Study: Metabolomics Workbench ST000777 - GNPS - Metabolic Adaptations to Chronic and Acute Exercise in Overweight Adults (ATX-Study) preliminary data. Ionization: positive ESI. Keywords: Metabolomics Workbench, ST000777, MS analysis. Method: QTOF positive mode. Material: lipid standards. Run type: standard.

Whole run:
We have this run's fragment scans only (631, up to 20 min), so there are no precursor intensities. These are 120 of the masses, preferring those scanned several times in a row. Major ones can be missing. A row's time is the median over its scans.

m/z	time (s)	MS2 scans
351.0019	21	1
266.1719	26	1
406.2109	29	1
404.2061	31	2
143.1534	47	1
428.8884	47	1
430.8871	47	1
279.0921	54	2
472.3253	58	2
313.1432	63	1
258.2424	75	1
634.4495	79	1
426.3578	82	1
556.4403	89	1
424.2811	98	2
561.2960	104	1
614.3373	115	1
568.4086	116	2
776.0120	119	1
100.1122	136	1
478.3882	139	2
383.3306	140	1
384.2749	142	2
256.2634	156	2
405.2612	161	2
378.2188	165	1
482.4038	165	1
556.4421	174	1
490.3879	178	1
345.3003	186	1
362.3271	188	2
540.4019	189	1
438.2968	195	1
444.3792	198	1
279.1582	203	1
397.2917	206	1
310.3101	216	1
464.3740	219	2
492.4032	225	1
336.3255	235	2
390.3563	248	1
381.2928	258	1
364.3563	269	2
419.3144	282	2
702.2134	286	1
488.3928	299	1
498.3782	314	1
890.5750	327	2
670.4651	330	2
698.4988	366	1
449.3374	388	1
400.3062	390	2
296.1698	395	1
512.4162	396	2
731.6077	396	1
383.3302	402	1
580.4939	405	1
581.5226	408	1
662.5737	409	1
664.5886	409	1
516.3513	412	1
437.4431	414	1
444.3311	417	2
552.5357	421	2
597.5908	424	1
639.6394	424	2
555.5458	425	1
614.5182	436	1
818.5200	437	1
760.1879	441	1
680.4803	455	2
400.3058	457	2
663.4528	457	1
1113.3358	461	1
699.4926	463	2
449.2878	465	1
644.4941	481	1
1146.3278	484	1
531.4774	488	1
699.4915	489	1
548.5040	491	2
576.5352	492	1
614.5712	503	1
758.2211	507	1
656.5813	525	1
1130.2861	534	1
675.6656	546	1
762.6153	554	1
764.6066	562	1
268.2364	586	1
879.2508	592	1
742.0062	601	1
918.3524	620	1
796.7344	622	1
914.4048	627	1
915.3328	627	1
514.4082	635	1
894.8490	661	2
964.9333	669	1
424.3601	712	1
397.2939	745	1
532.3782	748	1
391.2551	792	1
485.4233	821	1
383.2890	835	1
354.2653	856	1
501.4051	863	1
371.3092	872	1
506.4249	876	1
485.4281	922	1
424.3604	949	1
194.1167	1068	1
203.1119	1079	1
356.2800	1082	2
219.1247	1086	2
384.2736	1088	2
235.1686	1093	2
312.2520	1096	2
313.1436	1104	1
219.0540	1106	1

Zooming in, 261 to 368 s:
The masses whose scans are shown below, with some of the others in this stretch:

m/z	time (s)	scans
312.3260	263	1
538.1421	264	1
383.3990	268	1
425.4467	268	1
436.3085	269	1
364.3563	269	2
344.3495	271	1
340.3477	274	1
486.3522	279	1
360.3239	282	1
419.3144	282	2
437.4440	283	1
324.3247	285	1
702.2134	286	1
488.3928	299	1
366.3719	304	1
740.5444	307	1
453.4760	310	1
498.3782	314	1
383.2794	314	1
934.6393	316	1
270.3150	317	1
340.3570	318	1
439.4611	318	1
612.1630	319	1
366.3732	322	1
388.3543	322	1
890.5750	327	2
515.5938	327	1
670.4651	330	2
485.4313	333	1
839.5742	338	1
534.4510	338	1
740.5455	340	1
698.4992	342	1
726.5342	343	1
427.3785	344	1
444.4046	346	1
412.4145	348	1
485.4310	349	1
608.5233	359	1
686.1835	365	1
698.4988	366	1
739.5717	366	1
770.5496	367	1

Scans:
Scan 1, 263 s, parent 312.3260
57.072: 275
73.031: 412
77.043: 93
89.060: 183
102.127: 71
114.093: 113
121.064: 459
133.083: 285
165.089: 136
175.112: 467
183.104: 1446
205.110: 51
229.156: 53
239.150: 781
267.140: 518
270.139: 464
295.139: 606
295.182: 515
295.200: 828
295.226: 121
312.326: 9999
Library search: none. No formula scored well. Low-mass fragments fit 114.093 C6H12NO+, 89.060 C4H9O2+.

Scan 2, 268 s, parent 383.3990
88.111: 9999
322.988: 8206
Likely formula C24H50N2O ([M+H]+, ion C24H51N2O+). This scan alone may not settle the call. Confidence 0.73.
Possible structures for C24H50N2O [M+H]+ (probability): N-[3-(dimethylamino)propyl]nonadecanamide, CCCCCCCCCCCCCCCCCCC(=O)NCCCN(C)C 24% | N-[2-(dimethylamino)ethyl]icosanamide, CCCCCCCCCCCCCCCCCCCC(=O)NCCN(C)C 5% | other 71%
Peaks: m/z 88.111 C5H14N+

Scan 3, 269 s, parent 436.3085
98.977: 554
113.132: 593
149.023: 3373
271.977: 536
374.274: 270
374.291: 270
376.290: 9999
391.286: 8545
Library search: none. Candidate ion formulas, none certain: C22H46NO5S+ 0.46. Neutral losses: C2H4O2 to 376.290. Low-mass fragments fit 113.132 C8H17+.

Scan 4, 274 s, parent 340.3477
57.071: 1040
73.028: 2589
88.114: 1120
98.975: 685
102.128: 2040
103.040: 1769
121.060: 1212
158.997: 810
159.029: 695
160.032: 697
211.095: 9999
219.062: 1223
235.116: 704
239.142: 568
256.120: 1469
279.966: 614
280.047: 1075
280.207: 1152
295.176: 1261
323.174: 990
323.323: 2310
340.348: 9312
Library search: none. No formula scored well. Neutral losses: NH3 to 323.323. Low-mass fragments fit 103.040 C4H7O3+, 102.128 C6H16N+, 73.028 C3H5O2+.

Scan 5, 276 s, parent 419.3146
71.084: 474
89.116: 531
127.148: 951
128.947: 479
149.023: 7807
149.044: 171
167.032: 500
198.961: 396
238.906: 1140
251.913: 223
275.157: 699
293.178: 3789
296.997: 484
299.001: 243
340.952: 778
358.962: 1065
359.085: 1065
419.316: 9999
Ion formula C26H43O4+; adduct and structure open. Confidence 0.98.
Possible structures for C26H42O4 [M+H]+ (probability): bis(2,6-dimethylheptan-2-yl) benzene-1,2-dicarboxylate, CC(C)CCCC(C)(C)OC(=O)c1ccccc1C(=O)OC(C)(C)CCCC(C)C 6% | bis(3,4,4-trimethylhexyl) benzene-1,2-dicarboxylate, CCC(C)(C)C(C)CCOC(=O)c1ccccc1C(=O)OCCC(C)C(C)(C)CC 5% | bis(4,6-dimethylheptan-2-yl) benzene-1,2-dicarboxylate, CC(C)CC(C)CC(C)OC(=O)c1ccccc1C(=O)OC(C)CC(C)CC(C)C 3% | Di(2-nonyl) phthalate, CCCCCCCC(C)OC(=O)c1ccccc1C(=O)OC(C)CCCCCCC 3% | Di(2,6-dimethyl-4-heptyl) phthalate, CC(C)CC(CC(C)C)OC(=O)c1ccccc1C(=O)OC(CC(C)C)CC(C)C 3% | other 80%
Peaks: m/z 127.148 C9H19+ | m/z 149.023 C8H5O3+ | m/z 419.316 C26H43O4+ precursor

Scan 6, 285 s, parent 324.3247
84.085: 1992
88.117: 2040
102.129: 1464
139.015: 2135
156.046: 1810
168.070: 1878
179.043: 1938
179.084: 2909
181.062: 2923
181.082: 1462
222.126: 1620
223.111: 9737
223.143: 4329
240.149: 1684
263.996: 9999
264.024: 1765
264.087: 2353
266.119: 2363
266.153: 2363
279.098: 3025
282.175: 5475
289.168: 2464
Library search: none. No formula scored well. Low-mass fragments fit 102.129 C6H16N+.

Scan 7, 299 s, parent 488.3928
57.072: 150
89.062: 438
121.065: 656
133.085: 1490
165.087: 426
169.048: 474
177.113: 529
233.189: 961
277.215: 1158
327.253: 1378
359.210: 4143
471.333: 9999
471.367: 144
Ion formula C27H54NO6+; adduct and structure open.

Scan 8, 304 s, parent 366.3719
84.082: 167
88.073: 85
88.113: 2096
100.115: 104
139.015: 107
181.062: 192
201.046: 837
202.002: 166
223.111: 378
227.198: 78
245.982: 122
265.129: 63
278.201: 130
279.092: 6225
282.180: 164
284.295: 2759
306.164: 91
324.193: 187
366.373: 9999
Ion formula C24H48NO+; adduct and structure open.

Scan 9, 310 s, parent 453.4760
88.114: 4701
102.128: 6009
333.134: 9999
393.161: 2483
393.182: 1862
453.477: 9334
Best ion formula, uncertain: C29H61N2O+. This scan alone may not settle the call.

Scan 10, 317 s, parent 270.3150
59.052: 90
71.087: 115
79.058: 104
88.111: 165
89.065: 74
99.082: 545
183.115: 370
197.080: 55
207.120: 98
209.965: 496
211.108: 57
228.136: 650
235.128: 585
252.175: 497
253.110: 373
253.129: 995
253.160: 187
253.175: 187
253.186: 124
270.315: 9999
Ion formula C18H40N+; adduct and structure open.

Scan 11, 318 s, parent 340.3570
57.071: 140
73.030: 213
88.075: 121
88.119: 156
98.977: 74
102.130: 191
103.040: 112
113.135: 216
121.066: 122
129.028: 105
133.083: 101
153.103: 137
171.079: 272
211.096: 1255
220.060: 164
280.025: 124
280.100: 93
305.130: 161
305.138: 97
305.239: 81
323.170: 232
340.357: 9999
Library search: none. No formula scored well. Low-mass fragments fit 121.066 C8H9O+, 88.075 C4H10NO+, 73.030 C3H5O2+, 57.071 C4H9+.

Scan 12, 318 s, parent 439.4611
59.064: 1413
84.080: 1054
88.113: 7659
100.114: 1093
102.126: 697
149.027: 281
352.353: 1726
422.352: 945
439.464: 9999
Ion formula C28H59N2O+; adduct and structure open. This scan alone may not settle the call. Confidence 0.93.
Peaks: m/z 84.080 C5H10N+ | m/z 88.113 C5H14N+ | m/z 439.464 C28H59N2O+ precursor

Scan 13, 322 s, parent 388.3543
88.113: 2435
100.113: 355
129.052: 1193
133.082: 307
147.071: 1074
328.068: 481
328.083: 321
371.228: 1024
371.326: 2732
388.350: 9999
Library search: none. No formula scored well. Low-mass fragments fit 100.113 C6H14N+, 88.113 C5H14N+.

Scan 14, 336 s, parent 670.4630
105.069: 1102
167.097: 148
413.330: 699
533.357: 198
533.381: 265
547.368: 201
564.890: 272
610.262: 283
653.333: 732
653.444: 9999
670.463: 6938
Tentatively CCCCCCCCCCCCCCCCCC(=O)OCC(O)C1OC(c2ccc(C)cc2)OC2COC(c3ccc(C)cc3)OC21 or a related isomer (C40H60O7, [M+NH4]+). Confidence 0.59.
Peaks: m/z 105.069 C8H9+ | m/z 653.444 C40H61O7+ | m/z 670.463 C40H64NO7+ precursor

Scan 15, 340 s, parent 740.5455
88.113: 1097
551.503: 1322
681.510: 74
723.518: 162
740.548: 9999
Best ion formula, uncertain: C38H79NO10P+. Confidence 0.55.
Peaks: m/z 551.503 C35H67O4+ | m/z 681.510 C36H74O9P+ | m/z 723.518 C38H76O10P+ | m/z 740.548 C38H79NO10P+ precursor

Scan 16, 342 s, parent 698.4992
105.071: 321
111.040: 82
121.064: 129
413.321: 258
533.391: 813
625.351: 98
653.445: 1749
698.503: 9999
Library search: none. No formula scored well. Neutral losses: C2H7N to 653.445. Low-mass fragments fit 105.071 C8H9+.

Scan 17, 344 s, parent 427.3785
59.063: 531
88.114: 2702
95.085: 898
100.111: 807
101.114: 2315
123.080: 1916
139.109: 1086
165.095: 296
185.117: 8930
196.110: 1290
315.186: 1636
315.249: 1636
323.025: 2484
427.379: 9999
Best ion formula, uncertain: C26H51O4+. This scan alone may not settle the call.

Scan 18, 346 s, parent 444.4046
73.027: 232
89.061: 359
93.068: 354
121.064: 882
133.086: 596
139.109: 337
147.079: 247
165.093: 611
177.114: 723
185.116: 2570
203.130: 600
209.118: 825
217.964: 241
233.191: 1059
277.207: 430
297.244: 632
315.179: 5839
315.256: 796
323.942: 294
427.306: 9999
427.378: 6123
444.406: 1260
Ion formula C26H54NO4+; adduct and structure open. This scan alone may not settle the call.

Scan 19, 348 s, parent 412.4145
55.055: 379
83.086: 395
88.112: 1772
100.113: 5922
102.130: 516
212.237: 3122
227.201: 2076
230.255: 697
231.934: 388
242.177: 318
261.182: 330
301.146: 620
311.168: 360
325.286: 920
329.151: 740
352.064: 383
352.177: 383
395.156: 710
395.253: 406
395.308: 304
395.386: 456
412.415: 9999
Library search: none. Candidate ion formulas, none certain: C26H54NO2+ 0.89. The first would be C26H53NO2 as [M+H]+. If C26H54NO2+: assigned product ions: 395.386 C26H51O2+, 227.201 C14H27O2+, 212.237 C14H30N+, 100.113 C6H14N+, 88.112 C5H14N+, 83.086 C6H11+, 55.055 C4H7+.

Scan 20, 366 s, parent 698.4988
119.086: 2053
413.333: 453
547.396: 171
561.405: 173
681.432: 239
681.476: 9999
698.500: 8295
Best ion formula, uncertain: C42H68NO7+. Confidence 0.58.
Possible structures for C42H64O7 [M+NH4]+ (probability): CCCCCCCCCCCCCCCCCC(=O)OCC(O)C1OC(c2ccc(C)c(C)c2)OC2COC(c3ccc(C)c(C)c3)OC21 14% | other 86%
Peaks: m/z 119.086 C9H11+ | m/z 681.476 C42H65O7+ | m/z 698.500 C42H68NO7+ precursor

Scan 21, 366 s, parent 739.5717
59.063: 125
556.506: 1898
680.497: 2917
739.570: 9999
Likely formula C40H81N2O6P ([M+Na]+, ion C40H81N2NaO6P+). Confidence 0.88.
Peaks: m/z 680.497 C37H72NNaO6P+ | m/z 739.570 C40H81N2NaO6P+ precursor

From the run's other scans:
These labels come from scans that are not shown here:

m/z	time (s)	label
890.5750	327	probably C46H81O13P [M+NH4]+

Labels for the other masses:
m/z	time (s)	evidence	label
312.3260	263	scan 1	unlabelled
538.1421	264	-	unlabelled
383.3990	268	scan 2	probably C24H50N2O [M+H]+
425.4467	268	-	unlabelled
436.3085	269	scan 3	unlabelled
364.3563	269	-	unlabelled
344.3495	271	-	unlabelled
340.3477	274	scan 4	unlabelled
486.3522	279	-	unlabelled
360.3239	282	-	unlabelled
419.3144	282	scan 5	C26H43O4+
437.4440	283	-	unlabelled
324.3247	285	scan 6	unlabelled
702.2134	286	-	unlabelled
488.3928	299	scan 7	probably C27H54NO6+
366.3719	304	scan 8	probably C24H48NO+
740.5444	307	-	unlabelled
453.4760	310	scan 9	tentatively C29H61N2O+
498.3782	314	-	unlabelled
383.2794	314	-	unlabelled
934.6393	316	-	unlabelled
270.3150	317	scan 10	probably C18H40N+
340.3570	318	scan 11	unlabelled
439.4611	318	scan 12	probably C28H59N2O+
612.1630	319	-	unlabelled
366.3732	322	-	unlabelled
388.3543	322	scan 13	unlabelled
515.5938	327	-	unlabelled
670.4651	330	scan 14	tentatively CCCCCCCCCCCCCCCCCC(=O)OCC(O)C1OC(c2ccc(C)cc2)OC2COC(c3ccc(C)cc3)OC21 or an isomer, C40H60O7 [M+NH4]+, usually a lab contaminant
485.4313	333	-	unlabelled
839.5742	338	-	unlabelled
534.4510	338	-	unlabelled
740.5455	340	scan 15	tentatively C38H79NO10P+
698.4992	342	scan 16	unlabelled
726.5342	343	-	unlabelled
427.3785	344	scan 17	tentatively C26H51O4+
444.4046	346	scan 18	probably C26H54NO4+
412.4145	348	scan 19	unlabelled
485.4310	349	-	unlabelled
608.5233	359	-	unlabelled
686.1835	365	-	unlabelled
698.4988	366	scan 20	tentatively C42H68NO7+
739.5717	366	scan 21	probably C40H81N2O6P [M+Na]+
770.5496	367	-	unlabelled